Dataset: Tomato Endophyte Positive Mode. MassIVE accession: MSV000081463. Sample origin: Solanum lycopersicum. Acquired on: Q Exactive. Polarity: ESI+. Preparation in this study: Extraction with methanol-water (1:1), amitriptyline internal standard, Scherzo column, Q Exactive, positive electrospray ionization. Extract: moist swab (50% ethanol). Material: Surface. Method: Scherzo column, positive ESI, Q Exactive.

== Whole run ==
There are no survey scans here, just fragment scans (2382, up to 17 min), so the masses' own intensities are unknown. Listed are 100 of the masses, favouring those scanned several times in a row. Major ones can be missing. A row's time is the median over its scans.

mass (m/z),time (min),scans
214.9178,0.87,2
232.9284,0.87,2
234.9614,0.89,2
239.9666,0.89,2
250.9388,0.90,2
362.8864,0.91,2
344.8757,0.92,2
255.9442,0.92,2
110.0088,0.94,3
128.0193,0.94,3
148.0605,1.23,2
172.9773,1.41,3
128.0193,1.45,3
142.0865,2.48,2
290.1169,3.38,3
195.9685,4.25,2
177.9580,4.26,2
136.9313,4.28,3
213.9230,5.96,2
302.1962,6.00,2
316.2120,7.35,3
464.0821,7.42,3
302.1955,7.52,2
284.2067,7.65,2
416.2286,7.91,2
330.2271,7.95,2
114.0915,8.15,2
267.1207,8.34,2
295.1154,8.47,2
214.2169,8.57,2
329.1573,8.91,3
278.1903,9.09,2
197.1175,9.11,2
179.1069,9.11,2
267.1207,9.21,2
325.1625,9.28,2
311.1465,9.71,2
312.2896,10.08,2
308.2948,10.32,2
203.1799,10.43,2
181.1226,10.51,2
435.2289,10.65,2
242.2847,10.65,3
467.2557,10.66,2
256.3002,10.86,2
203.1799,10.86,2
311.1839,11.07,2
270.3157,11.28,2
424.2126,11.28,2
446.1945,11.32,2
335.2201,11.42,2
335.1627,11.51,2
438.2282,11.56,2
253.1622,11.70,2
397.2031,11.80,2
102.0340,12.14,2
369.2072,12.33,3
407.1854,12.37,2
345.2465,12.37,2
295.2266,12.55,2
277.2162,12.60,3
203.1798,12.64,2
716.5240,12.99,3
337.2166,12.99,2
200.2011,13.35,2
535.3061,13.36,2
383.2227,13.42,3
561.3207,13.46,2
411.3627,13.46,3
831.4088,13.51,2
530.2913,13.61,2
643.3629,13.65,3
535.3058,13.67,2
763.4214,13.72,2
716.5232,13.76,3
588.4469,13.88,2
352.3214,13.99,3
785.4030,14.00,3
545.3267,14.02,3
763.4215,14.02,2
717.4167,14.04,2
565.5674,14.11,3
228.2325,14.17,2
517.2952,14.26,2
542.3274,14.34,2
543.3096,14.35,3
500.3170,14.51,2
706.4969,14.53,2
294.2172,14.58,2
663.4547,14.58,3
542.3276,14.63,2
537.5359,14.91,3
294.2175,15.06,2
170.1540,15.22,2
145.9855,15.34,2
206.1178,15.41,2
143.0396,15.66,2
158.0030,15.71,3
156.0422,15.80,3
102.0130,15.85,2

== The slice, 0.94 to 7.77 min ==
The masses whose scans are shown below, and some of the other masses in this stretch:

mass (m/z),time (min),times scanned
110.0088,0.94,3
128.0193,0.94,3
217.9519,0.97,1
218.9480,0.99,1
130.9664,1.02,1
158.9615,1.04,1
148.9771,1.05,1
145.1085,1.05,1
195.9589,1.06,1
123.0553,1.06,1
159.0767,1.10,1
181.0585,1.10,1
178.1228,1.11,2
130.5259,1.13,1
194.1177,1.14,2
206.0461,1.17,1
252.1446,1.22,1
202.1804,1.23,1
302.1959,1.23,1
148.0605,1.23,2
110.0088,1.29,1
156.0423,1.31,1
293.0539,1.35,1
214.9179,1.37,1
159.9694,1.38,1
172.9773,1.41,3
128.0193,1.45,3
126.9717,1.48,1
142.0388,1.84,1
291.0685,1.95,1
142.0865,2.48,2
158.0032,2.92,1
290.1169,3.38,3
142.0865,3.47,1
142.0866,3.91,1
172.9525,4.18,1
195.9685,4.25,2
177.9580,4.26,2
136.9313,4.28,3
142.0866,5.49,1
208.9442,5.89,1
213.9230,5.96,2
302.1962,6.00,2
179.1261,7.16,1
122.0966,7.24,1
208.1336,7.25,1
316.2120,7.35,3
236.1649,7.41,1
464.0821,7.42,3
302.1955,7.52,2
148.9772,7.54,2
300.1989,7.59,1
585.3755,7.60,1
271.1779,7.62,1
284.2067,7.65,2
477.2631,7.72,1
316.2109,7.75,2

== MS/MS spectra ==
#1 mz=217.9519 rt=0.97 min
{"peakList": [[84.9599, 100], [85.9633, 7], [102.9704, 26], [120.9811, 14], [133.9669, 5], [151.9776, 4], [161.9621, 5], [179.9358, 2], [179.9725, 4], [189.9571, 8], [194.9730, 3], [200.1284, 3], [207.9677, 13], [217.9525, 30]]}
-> Reads as inorganic or metal-containing ion. Confidence 0.80.

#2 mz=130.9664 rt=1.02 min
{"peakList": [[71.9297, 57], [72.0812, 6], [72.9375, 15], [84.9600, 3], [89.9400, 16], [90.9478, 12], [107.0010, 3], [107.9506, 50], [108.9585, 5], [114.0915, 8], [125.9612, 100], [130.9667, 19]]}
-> Reads as inorganic or metal-containing ion. Confidence 0.80.

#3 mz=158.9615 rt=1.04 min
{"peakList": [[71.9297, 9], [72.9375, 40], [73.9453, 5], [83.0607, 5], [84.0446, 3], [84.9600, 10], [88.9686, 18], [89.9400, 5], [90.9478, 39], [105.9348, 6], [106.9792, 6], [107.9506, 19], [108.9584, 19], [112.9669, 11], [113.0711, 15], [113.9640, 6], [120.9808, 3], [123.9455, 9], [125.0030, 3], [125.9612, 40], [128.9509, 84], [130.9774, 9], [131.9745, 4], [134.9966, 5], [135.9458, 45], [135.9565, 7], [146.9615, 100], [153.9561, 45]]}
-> Reads as salt cluster ion. Confidence 0.80.

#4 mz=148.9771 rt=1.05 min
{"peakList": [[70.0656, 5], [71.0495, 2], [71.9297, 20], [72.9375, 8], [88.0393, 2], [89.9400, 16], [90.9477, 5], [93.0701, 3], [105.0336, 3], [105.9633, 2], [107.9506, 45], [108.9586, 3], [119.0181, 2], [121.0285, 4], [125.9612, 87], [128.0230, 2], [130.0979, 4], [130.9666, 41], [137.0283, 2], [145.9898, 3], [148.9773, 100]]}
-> Reads as iron adduct ion (FeC2H7NO3+). Confidence 0.97.

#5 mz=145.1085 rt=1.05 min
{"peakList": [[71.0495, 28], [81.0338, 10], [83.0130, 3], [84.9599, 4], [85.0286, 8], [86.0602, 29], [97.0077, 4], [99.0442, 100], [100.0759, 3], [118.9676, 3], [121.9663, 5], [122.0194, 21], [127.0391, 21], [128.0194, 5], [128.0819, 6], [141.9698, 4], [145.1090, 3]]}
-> Composition C5H13N4O+; not identified further.

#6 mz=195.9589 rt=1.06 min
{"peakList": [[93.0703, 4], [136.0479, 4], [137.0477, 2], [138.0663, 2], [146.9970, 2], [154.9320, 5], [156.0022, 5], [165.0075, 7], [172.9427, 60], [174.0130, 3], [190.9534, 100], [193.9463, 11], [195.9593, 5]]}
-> Reads as inorganic or metal-containing ion. Confidence 0.80.

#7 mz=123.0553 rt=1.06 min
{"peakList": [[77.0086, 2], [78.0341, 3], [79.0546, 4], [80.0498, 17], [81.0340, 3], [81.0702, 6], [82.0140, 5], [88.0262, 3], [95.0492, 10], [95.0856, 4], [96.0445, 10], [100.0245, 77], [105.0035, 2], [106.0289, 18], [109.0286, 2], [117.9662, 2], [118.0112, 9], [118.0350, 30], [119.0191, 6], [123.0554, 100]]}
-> Tentative composition C6H7N2O+.

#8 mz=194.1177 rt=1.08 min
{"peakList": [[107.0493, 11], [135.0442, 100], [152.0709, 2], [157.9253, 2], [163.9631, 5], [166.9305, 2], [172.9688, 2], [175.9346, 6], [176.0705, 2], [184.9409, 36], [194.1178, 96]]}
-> Composition C11H16NO2+; not identified further. A better scan would help confirm this. Confidence 0.98.
Annotated peaks:
- 107.0493 C7H7O+
- 135.0442 C8H7O2+
- 194.1178 C11H16NO2+ (precursor)

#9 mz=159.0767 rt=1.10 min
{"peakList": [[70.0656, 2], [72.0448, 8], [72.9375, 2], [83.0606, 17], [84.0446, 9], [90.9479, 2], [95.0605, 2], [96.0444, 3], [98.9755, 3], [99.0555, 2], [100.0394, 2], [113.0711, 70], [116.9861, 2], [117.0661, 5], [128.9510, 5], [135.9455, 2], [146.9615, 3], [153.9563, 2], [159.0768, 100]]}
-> [M+H]+, C6H10N2O3, CC1=NC(C(=O)O)C(O)CN1, 5-hydroxyectoine [level 2]. Compound class: Organic acids and derivatives / Carboxylic acids and derivatives.
Annotated peaks:
- 72.0448 C3H6NO+
- 83.0606 C4H7N2+
- 84.0446 C4H6NO+
- 95.0605 C5H7N2+
- 96.0444 C5H6NO+
- 99.0555 C4H7N2O+
- 100.0394 C4H6NO2+
- 113.0711 C5H9N2O+
- 117.0661 C4H9N2O2+
- 159.0768 C6H11N2O3+ (precursor)

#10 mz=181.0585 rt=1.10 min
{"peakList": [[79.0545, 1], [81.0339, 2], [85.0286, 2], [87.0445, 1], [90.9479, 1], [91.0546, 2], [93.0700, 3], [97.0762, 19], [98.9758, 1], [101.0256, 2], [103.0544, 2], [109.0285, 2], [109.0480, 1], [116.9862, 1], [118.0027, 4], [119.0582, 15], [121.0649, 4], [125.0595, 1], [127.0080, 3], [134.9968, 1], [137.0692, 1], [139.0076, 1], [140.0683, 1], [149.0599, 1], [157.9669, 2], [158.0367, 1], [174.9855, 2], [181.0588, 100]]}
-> Comes out with scan 9, and the two masses fit one molecule, C6H10N2O3, as [M+H]+ there and [M+Na]+ here. Likely 5-hydroxyectoine, CC1=NC(C(=O)O)C(O)CN1 (C6H10N2O3, [M+Na]+). Confidence 0.86. Class: Carboxylic acids and derivatives. This ion alone may not settle the call.
Annotated peaks:
- 81.0339 C5H5O+
- 85.0286 C4H5O2+
- 97.0762 C5H9N2+
- 109.0285 C6H5O2+
- 119.0582 C5H8N2Na+
- 137.0692 C5H10N2NaO+
- 181.0588 C6H10N2NaO3+ (precursor)

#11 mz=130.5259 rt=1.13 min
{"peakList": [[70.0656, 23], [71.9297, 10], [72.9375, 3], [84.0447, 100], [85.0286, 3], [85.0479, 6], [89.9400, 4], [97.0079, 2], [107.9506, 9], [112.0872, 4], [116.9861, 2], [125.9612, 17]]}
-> No annotation.

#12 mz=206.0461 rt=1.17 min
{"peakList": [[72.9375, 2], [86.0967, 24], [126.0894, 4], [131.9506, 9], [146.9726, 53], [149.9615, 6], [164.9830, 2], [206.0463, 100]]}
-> Likely choline sulfate, C[N+](C)(C)CCOS(=O)(=O)[O-] (C5H13NO4S, [M+Na]+). Confidence 0.79. Class: Organic sulfuric acids and derivatives.
Candidates for C5H13NO4S [M+Na]+, with the chance of each:
- choline sulfate, C[N+](C)(C)CCOS(=O)(=O)[O-]: 79%
- not listed: 21%
Annotated peaks:
- 86.0967 C5H12N+
- 126.0894 C5H13NNaO+ (piece *OCC[N+](C)(C)C)
- 146.9726 C2H4NaO4S+
- 206.0463 C5H13NNaO4S+ (precursor)

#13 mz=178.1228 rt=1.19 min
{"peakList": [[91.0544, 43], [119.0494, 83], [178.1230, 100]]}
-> Composition C11H16NO+; not identified further. Confidence 1.00.
Candidates for C11H16NO [M]+, with the chance of each:
- trimethyl(phenacyl)azanium, C[N+](C)(C)CC(=O)c1ccccc1: 28%
- (2-formylphenyl)methyl-trimethylazanium, C[N+](C)(C)Cc1ccccc1C=O: 18%
- [(E)-2-(4-hydroxyphenyl)ethenyl]-trimethylazanium, C[N+](C)(C)C=Cc1ccc(O)cc1: 13%
- trimethyl-(4-methylbenzoyl)azanium, Cc1ccc(C(=O)[N+](C)(C)C)cc1: 5%
- not listed: 36%
Annotated peaks:
- 91.0544 C7H7+
- 119.0494 C8H7O+
- 178.1230 C11H16NO+ (precursor)

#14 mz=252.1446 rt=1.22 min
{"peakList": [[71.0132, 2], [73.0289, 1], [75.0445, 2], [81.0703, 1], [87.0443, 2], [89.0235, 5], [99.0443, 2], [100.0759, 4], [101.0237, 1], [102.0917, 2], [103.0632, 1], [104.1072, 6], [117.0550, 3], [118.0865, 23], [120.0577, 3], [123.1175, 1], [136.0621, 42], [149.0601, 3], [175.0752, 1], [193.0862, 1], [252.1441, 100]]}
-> Tentative composition C10H22NO6+. This ion alone may not settle the call.

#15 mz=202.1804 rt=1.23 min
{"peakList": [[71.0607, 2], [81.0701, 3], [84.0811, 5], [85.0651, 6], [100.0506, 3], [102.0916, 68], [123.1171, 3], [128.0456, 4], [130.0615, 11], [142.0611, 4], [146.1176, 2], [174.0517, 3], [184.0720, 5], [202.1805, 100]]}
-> Likely 4-Hydroxy-1-(2-hydroxyethyl)-2,2,6,6-tetramethylpiperidine, CC1(C)CC(O)CC(C)(C)N1CCO (C11H23NO2, [M+H]+). Confidence 0.75. Class: Piperidines.
Candidates for C11H23NO2 [M+H]+, with the chance of each:
- 4-Hydroxy-1-(2-hydroxyethyl)-2,2,6,6-tetramethylpiperidine, CC1(C)CC(O)CC(C)(C)N1CCO: 75%
- 1-hydroxy-2,2,6-trimethyl-6-propylpiperidin-4-ol, CCCC1(C)CC(O)CC(C)(C)N1O: 3%
- not listed: 22%
Annotated peaks:
- 81.0701 C6H9+
- 84.0811 C5H10N+ tetrahydropyridinium (piperidine type)
- 85.0651 C5H9O+
- 102.0916 C5H12NO+
- 123.1171 C9H15+
- 202.1805 C11H24NO2+ (precursor)

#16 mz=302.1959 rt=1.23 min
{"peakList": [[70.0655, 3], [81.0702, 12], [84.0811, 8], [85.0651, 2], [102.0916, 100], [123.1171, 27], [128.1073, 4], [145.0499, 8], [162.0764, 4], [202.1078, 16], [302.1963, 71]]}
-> Tentatively CC1(C)CC(OC(=O)CCC(=O)O)CC(C)(C)N1CCO or a related isomer (C15H27NO5, [M+H]+). Confidence 0.51.
Annotated peaks:
- 81.0702 C6H9+
- 84.0811 C5H10N+
- 102.0916 C5H12NO+
- 123.1171 C9H15+
- 128.1073 C7H14NO+
- 145.0499 C6H9O4+
- 162.0764 C6H12NO4+
- 202.1078 C9H16NO4+
- 302.1963 C15H28NO5+ (precursor)

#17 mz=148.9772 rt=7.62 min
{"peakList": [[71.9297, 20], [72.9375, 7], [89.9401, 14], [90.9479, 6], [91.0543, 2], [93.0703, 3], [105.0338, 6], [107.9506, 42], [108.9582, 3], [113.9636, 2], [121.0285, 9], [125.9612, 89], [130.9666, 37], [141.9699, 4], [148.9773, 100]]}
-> Reads as iron adduct ion (FeC2H7NO3+). Confidence 0.97.

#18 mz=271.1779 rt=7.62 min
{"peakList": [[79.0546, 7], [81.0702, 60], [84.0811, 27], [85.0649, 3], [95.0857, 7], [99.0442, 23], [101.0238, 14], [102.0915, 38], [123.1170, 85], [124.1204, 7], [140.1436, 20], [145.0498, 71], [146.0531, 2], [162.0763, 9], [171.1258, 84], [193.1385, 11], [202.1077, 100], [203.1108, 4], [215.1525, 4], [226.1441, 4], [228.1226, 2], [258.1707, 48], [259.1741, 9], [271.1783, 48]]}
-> Tentative composition C12H23N4O3+. A better scan would help confirm this. Confidence 0.76.
Annotated peaks:
- 79.0546 C6H7+
- 81.0702 C6H9+
- 84.0811 C5H10N+
- 95.0857 C7H11+
- 99.0442 C5H7O2+
- 101.0238 C4H5O3+
- 102.0915 C5H12NO+
- 123.1170 C9H15+
- 140.1436 C9H18N+
- 271.1783 C12H23N4O3+ (precursor)

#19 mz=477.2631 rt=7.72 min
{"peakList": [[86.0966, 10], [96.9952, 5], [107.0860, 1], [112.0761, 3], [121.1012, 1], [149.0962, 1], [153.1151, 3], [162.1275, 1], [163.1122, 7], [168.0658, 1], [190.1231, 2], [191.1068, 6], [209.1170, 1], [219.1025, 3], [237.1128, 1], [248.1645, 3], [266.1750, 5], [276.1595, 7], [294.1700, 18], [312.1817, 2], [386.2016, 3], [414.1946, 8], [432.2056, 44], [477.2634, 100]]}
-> Neutral losses: C2H7N to 432.2056. Fragments with one fitting formula: 163.1122 C11H15O+, 112.0761 C6H10NO+, 86.0966 C5H12N+. Commonly read as 86.0966 (leucine or isoleucine immonium), though other structures fit.

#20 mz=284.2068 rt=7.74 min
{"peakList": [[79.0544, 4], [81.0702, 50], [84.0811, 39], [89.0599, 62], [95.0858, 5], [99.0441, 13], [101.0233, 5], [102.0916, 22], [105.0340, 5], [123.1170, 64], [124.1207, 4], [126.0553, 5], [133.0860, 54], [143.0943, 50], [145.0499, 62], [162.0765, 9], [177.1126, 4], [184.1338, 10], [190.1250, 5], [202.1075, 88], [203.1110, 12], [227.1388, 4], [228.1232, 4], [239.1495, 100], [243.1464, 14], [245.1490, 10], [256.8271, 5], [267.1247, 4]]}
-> Composition C12H30NO6+; not identified further. Confidence 0.96. Class: Organooxygen compounds. A better scan would help confirm this.
Annotated peaks:
- 79.0544 C6H7+
- 81.0702 C6H9+
- 89.0599 C4H9O2+
- 95.0858 C7H11+
- 99.0441 C5H7O2+
- 101.0233 C4H5O3+
- 105.0340 C7H5O+
- 123.1170 C9H15+
- 133.0860 C6H13O3+
- 145.0499 C6H9O4+
- 184.1338 C10H18NO2+
- 239.1495 C10H23O6+

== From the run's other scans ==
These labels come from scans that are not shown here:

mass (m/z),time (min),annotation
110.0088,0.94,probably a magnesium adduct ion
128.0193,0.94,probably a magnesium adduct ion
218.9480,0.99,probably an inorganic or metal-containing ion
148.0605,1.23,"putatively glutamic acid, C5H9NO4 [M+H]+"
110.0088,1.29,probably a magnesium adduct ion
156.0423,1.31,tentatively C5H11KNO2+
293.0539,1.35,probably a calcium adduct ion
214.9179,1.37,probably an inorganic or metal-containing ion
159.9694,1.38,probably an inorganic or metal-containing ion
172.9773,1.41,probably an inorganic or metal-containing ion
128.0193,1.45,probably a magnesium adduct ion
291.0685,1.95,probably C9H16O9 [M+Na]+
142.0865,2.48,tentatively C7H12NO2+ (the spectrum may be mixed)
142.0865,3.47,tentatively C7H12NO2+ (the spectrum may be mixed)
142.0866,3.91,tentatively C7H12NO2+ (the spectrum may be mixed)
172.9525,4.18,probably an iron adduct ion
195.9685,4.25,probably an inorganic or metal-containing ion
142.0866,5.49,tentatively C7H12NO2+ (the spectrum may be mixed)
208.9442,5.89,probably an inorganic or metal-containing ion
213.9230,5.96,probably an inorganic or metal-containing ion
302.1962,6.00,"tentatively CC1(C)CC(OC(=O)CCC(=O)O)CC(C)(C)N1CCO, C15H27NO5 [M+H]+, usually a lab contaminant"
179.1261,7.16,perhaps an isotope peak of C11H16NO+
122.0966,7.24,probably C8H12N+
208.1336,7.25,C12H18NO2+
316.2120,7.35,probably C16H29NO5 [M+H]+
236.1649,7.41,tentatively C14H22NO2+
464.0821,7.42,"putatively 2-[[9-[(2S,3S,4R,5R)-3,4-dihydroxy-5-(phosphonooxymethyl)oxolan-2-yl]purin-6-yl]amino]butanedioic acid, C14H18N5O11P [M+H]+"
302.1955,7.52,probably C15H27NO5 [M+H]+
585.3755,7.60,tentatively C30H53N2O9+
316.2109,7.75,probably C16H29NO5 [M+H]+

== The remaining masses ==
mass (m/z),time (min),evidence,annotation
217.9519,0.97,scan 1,probably an inorganic or metal-containing ion
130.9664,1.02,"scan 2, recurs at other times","probably an inorganic or metal-containing ion (perhaps background, or a peak's tail)"
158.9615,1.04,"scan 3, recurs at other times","probably a salt cluster ion (perhaps background, or a peak's tail)"
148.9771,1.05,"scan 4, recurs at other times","probably an iron adduct ion (perhaps background, or a peak's tail)"
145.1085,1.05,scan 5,probably C5H13N4O+
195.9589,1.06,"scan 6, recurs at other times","probably an inorganic or metal-containing ion (perhaps background, or a peak's tail)"
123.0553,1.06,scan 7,tentatively C6H7N2O+
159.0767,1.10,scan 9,"putatively 5-hydroxyectoine, C6H10N2O3 [M+H]+"
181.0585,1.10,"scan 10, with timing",probably [M+Na]+ of the molecule that gives 159.0767 (putatively 5-hydroxyectoine)
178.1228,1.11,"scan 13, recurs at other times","C11H16NO+ (perhaps background, or a peak's tail)"
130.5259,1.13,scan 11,unassigned
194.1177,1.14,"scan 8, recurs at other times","probably C11H16NO2+ (perhaps background, or a peak's tail)"
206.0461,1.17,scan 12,"likely choline sulfate, C5H13NO4S [M+Na]+"
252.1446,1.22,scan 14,tentatively C10H22NO6+
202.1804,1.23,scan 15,"likely 4-Hydroxy-1-(2-hydroxyethyl)-2,2,6,6-tetramethylpiperidine, C11H23NO2 [M+H]+, usually a lab contaminant"
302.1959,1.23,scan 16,"tentatively CC1(C)CC(OC(=O)CCC(=O)O)CC(C)(C)N1CCO or an isomer, C15H27NO5 [M+H]+, usually a lab contaminant"
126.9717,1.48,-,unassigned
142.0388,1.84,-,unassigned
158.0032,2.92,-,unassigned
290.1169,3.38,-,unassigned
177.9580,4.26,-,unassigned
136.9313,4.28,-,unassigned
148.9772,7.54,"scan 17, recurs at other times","probably an iron adduct ion (perhaps background, or a peak's tail)"
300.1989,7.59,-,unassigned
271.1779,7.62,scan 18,tentatively C12H23N4O3+
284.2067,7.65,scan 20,probably C12H30NO6+
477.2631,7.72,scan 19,unassigned

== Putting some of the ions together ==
- At 1.10 min, 2 masses probably come from one molecule, putatively 5-hydroxyectoine (C6H10N2O3): 159.0767 [M+H]+ and 181.0585 [M+Na]+.